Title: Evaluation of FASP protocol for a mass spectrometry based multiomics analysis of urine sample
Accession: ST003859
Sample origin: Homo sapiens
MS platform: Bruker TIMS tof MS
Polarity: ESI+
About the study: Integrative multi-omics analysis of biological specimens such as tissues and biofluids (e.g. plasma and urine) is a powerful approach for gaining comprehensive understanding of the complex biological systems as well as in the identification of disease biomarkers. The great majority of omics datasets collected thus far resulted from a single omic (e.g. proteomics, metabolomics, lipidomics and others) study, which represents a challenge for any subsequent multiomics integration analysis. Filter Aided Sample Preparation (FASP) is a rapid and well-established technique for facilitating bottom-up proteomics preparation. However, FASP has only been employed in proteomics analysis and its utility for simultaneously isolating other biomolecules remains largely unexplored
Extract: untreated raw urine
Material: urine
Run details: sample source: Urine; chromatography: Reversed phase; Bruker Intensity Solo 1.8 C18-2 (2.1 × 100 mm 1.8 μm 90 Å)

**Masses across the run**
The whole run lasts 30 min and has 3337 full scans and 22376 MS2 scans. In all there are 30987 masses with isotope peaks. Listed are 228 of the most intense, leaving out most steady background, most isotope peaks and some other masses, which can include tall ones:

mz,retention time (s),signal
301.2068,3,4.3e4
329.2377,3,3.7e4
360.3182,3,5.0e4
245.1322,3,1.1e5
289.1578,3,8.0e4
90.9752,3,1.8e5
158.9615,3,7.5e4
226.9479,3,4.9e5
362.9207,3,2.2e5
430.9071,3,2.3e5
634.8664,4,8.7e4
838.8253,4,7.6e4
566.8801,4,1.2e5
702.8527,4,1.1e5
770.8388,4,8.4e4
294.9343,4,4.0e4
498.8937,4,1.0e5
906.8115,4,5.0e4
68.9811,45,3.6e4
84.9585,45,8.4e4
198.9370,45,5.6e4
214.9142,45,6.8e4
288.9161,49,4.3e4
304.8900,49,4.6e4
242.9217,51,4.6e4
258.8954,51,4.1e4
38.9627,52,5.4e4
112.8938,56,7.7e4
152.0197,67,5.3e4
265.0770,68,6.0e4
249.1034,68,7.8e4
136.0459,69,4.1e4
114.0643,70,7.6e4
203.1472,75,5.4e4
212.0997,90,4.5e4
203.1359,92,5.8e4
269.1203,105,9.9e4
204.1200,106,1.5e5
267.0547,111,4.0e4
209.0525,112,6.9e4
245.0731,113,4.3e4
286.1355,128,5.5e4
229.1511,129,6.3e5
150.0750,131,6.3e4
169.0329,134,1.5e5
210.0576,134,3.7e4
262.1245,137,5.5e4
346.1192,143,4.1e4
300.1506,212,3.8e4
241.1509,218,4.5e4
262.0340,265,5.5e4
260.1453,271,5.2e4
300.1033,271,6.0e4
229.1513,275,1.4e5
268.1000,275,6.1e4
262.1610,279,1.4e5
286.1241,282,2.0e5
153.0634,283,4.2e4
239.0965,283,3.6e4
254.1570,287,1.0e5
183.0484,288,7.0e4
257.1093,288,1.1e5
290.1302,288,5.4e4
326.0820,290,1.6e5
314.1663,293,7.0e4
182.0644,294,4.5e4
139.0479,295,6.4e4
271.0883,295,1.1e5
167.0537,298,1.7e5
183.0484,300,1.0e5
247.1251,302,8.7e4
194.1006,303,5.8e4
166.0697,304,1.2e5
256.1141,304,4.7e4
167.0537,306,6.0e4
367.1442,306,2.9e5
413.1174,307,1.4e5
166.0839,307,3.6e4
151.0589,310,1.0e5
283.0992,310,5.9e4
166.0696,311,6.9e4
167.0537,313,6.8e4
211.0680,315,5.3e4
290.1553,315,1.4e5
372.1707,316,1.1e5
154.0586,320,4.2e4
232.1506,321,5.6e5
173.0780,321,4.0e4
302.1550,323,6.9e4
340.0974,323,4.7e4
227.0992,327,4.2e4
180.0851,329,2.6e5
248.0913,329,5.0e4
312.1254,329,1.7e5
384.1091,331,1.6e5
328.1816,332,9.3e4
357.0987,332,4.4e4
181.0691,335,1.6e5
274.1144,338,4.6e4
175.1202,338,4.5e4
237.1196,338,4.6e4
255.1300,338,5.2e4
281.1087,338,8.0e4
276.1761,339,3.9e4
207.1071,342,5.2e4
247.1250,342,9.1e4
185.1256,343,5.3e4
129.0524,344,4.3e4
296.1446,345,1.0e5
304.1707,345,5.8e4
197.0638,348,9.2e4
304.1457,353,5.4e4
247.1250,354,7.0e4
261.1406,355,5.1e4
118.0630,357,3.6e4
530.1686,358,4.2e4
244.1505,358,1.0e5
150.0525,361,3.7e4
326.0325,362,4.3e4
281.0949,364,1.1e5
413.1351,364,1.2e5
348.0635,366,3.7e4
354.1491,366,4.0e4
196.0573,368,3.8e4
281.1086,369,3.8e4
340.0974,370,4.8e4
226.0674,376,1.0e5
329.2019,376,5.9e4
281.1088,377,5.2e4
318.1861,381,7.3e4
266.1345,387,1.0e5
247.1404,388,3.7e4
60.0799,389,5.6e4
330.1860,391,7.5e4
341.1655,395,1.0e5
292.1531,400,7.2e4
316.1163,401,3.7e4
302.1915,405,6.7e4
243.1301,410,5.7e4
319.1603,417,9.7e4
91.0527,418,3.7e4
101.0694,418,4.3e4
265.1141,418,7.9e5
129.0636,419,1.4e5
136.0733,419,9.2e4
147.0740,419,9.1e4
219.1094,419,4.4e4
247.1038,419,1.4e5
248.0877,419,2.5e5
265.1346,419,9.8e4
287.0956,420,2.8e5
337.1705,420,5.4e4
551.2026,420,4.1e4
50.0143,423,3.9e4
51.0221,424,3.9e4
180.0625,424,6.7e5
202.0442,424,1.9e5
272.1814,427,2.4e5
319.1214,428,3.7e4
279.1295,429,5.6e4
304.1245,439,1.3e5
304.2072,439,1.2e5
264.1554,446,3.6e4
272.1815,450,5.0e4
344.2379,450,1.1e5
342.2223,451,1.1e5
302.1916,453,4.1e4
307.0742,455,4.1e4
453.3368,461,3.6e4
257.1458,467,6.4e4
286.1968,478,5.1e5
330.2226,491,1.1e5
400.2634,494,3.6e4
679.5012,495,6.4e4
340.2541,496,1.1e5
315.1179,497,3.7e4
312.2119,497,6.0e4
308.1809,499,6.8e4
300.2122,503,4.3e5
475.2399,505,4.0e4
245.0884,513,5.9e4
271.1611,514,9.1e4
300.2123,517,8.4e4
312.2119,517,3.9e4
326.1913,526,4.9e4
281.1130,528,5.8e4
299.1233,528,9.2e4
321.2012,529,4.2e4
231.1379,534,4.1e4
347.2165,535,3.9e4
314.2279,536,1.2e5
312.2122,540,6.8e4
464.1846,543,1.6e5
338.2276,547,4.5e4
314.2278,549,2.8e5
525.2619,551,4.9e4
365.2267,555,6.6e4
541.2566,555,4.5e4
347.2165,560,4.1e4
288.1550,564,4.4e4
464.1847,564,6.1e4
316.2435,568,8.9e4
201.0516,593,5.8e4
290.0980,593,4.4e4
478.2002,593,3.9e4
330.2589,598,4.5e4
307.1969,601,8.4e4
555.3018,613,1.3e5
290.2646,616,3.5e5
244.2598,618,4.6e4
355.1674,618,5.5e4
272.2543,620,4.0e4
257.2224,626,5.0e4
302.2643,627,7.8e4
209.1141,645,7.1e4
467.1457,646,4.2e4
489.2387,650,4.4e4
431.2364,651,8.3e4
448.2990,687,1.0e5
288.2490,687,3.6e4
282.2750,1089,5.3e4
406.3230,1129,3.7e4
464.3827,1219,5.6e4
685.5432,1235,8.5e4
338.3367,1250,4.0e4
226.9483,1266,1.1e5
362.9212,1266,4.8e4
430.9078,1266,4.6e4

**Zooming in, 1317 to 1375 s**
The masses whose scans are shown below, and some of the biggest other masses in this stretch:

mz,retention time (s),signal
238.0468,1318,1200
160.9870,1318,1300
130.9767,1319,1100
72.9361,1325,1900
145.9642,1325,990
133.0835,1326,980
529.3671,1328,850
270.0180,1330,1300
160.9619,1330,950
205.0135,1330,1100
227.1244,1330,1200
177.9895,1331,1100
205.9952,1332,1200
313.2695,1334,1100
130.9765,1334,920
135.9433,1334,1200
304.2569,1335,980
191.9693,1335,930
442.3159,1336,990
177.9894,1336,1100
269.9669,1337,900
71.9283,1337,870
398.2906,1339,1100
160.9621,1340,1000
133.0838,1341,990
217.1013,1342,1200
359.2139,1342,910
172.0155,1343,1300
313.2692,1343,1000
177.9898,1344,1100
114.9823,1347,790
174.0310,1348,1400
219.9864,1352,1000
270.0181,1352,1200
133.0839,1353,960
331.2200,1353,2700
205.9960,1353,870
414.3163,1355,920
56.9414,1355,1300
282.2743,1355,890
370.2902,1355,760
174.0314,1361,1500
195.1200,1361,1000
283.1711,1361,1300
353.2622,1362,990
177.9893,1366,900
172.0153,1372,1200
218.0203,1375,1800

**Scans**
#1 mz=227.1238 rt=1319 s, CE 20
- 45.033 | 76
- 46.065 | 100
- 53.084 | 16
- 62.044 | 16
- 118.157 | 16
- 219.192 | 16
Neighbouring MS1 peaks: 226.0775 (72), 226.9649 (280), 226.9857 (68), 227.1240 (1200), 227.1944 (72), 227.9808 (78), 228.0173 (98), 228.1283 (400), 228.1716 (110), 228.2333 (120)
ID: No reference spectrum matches. Formula: undetermined. Low-mass fragments fit 46.065 C2H8N+, 45.033 C2H5O+.

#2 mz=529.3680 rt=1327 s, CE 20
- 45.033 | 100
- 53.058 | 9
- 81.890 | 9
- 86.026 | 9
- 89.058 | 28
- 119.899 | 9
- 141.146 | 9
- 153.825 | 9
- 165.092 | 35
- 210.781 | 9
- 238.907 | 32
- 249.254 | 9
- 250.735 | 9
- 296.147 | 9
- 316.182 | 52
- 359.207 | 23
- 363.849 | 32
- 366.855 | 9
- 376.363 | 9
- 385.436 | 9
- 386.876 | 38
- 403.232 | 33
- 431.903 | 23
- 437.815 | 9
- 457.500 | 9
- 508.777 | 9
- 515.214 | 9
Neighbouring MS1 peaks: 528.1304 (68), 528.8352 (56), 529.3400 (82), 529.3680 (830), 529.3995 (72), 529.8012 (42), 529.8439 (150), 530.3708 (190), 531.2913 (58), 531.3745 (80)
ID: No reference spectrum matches. Formula: undetermined. Low-mass fragments fit 89.058 C4H9O2+, 45.033 C2H5O+. Often a marker: 89.058 (polyethylene glycol unit); isomers are possible.

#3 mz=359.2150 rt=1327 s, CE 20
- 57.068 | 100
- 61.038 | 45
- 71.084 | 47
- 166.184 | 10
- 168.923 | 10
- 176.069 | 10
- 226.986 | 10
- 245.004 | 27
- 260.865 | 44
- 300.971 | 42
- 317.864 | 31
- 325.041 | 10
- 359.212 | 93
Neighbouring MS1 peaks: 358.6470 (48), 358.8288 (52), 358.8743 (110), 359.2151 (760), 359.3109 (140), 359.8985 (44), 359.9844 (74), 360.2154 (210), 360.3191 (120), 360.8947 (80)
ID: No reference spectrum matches. Ranked ion formulas (unconfirmed): C17H31N2O6+, score 0.13. Low-mass fragments fit 71.084 C5H11+, 57.068 C4H9+.

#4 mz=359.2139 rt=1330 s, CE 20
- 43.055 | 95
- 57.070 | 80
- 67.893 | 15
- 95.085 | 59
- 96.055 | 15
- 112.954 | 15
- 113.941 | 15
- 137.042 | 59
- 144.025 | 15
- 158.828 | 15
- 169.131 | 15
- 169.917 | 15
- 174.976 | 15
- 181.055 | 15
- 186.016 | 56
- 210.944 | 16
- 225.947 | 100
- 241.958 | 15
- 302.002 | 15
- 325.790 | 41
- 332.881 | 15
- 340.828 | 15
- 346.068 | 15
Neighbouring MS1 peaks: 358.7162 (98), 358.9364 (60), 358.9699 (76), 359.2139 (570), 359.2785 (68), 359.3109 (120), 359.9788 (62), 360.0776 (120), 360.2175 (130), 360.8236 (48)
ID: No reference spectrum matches. Formula: undetermined. Low-mass fragments fit 57.070 C4H9+, 43.055 C3H7+.

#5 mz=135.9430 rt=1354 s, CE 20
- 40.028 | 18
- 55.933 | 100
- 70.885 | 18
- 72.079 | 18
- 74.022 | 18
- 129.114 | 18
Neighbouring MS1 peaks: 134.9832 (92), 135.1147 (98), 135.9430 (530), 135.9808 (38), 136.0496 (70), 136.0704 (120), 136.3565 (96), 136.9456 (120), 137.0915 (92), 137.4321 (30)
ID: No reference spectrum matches. Formula: undetermined.

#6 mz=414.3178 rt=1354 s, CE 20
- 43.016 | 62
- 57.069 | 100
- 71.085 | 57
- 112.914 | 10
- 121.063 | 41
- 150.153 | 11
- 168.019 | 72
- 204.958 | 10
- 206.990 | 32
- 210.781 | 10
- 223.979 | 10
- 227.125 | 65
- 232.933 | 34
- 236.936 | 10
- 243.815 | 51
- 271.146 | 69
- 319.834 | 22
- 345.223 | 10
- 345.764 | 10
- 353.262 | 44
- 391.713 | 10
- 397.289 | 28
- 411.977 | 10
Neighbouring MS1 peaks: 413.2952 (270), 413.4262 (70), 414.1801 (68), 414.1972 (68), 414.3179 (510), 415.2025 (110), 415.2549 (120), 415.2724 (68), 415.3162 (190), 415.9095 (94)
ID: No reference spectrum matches. Formula: undetermined. Mass differences fit NH3 to 397.289. Low-mass fragments fit 71.085 C5H11+, 57.069 C4H9+, 43.016 C2H3O+.

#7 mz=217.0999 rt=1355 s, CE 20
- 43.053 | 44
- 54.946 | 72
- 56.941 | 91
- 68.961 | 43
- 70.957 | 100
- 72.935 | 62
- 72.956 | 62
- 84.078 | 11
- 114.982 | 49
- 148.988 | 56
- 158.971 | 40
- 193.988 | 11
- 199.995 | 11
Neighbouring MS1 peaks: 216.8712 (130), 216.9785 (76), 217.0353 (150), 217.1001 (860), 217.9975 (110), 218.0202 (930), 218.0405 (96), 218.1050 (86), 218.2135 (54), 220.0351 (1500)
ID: Likely inorganic or metal-containing ion. A better scan would help confirm this.

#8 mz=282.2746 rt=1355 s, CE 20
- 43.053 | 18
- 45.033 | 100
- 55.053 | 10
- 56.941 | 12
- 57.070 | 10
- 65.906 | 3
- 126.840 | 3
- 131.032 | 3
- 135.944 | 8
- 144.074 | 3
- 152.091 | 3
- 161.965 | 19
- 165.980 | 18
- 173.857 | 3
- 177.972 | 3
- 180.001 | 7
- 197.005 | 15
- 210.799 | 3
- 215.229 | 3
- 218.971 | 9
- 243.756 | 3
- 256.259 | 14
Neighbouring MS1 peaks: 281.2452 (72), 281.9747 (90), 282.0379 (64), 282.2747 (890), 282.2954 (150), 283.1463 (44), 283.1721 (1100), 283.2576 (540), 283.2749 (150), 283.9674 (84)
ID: Best ion formula, uncertain: C18H36NO+. A better scan would help confirm this.
Peak formulas, by exact mass: 57.070 C4H9+; 55.053 C4H7+; 45.033 C2H5O+; 43.053 C3H7+

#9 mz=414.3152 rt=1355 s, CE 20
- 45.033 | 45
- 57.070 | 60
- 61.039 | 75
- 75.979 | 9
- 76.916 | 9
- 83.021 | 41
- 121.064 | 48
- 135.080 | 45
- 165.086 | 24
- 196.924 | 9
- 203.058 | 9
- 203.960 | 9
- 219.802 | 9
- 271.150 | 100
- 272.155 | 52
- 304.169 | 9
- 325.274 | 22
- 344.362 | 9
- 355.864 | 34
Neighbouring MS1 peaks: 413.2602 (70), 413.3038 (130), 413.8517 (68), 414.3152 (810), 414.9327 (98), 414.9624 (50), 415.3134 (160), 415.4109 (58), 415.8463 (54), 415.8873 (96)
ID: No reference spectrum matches. Formula: undetermined. Low-mass fragments fit 57.070 C4H9+, 45.033 C2H5O+.

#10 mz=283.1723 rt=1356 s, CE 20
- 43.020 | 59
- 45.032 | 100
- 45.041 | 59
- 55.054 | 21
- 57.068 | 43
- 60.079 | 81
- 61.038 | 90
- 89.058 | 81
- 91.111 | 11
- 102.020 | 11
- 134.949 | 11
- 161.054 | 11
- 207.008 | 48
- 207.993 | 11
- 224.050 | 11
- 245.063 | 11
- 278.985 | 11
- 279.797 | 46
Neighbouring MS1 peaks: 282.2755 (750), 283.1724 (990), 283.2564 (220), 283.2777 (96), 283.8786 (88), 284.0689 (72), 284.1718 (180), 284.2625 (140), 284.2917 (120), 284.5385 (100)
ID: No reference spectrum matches. Formula: undetermined. Low-mass fragments fit 89.058 C4H9O2+, 60.079 C3H10N+, 57.068 C4H9+, 55.054 C4H7+, 45.032 C2H5O+. Often a marker: 89.058 (polyethylene glycol unit); isomers are possible.

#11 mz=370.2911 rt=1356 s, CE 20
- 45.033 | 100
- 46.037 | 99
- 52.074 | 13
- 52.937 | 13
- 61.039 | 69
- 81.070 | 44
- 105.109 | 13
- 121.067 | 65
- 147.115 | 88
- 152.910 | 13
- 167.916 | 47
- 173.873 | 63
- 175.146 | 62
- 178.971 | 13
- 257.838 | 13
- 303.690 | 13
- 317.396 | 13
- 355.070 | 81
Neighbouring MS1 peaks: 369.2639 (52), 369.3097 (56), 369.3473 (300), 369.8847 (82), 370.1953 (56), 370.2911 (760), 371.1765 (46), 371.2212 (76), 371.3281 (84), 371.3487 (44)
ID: Best ion formula, uncertain: C21H40NO4+. A better scan would help confirm this. Some main peaks are unassigned, so the spectrum may be mixed.

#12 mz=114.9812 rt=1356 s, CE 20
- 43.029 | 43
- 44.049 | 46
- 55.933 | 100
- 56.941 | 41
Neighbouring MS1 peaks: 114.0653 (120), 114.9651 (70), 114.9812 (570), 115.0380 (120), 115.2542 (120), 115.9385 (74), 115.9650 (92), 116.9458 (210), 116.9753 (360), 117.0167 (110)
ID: Likely inorganic or metal-containing ion. A better scan would help confirm this.

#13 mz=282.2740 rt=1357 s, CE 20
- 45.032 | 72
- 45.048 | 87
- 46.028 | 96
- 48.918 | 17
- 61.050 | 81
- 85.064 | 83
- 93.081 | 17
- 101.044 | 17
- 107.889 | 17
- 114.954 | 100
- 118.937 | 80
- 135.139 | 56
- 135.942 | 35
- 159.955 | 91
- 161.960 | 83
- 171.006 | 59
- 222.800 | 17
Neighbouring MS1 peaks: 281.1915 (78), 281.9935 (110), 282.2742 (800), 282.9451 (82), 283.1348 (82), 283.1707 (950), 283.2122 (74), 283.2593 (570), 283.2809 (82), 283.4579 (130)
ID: Best ion formula, uncertain: C18H36NO+. A better scan would help confirm this. Some main peaks are unassigned, so the spectrum may be mixed.

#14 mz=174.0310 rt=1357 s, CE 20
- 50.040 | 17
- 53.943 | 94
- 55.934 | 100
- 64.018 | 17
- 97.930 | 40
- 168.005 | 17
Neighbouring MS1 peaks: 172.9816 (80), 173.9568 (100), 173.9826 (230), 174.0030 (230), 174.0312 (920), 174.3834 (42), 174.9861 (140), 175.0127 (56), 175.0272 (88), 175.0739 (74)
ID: Likely inorganic or metal-containing ion.

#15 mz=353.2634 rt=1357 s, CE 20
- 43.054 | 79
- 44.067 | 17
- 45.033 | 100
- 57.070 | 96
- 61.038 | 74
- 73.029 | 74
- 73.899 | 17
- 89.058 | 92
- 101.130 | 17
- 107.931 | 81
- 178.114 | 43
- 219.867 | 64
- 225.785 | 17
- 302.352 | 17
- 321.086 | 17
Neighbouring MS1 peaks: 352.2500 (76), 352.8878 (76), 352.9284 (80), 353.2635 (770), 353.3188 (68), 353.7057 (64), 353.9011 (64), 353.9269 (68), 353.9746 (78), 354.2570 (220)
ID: Best ion formula, uncertain: C21H37O4+. This ion alone may not settle the call.
Peak formulas, by exact mass: 73.029 C3H5O2+; 57.070 C4H9+; 45.033 C2H5O+; 43.054 C3H7+

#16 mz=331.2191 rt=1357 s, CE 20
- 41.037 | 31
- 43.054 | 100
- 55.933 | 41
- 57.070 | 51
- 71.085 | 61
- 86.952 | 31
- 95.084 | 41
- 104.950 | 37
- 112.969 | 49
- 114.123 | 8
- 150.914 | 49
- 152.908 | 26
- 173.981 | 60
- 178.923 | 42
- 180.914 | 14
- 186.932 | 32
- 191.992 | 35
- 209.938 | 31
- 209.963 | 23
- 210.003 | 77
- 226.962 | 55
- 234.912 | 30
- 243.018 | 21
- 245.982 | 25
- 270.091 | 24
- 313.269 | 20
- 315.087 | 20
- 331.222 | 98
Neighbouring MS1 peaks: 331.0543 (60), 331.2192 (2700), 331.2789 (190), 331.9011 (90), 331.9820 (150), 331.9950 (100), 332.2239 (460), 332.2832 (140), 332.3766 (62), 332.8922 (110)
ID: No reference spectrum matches. Formula: undetermined. Low-mass fragments fit 71.085 C5H11+, 57.070 C4H9+, 43.054 C3H7+, 41.037 C3H5+.

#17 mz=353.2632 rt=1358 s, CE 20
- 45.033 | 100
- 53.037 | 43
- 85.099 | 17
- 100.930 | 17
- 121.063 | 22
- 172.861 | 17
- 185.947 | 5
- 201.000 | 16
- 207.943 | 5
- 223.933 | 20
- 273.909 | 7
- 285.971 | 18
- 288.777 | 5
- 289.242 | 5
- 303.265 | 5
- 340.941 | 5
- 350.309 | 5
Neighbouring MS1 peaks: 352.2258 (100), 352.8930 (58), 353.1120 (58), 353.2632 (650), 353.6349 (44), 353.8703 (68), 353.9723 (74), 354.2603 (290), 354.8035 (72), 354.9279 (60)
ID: Best ion formula, uncertain: C21H37O4+. This ion alone may not settle the call.
Peak formulas, by exact mass: 121.063 C8H9O+; 85.099 C6H13+; 53.037 C4H5+; 45.033 C2H5O+

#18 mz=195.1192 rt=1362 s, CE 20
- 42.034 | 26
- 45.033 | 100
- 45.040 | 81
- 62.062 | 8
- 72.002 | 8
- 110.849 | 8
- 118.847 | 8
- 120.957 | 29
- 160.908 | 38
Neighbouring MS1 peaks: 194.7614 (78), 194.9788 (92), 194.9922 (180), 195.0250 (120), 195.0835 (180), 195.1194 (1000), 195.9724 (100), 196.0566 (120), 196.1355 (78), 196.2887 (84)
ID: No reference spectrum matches. Formula: undetermined.

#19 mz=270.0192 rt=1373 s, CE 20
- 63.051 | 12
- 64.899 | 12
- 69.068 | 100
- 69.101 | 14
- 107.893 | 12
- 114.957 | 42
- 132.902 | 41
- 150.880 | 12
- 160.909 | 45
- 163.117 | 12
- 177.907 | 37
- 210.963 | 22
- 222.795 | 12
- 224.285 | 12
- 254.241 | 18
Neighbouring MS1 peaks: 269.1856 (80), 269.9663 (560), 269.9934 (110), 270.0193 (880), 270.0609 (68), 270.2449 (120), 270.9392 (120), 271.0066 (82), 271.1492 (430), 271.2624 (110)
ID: Likely inorganic or metal-containing ion. The spectrum may be mixed.

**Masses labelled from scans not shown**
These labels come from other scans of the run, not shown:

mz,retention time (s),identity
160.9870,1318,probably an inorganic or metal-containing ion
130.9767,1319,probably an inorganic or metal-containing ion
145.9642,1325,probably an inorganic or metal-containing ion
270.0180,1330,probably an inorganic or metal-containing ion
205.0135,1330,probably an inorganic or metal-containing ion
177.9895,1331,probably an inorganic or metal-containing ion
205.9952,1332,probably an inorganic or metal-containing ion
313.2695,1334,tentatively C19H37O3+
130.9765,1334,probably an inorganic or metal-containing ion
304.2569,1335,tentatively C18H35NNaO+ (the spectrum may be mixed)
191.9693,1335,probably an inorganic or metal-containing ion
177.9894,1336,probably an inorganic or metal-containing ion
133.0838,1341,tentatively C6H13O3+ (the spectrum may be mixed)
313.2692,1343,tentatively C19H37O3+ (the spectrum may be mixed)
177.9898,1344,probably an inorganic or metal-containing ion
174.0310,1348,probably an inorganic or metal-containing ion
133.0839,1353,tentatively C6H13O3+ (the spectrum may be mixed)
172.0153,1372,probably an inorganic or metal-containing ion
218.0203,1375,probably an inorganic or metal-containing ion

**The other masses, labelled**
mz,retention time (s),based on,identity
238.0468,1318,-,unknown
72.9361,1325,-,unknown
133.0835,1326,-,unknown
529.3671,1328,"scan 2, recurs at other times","unknown (perhaps background, or a peak's tail)"
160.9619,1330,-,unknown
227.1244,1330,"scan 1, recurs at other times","unknown (perhaps background, or a peak's tail)"
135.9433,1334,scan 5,unknown
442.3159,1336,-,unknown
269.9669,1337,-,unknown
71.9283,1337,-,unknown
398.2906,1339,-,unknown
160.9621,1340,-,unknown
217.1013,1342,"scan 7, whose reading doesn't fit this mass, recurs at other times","unknown (perhaps background, or a peak's tail)"
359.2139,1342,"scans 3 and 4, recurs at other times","unknown (perhaps background, or a peak's tail)"
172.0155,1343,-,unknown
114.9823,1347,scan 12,probably an inorganic or metal-containing ion
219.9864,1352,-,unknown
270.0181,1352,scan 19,probably an inorganic or metal-containing ion
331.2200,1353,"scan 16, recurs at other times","unknown (perhaps background, or a peak's tail)"
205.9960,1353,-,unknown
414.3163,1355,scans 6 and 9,unknown
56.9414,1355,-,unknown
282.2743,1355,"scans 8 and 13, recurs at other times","tentatively C18H36NO+ (perhaps background, or a peak's tail)"
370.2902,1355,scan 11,tentatively C21H40NO4+ (the spectrum may be mixed)
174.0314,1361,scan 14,probably an inorganic or metal-containing ion
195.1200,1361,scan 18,unknown
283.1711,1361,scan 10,unknown
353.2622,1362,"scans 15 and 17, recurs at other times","tentatively C21H37O4+ (perhaps background, or a peak's tail)"
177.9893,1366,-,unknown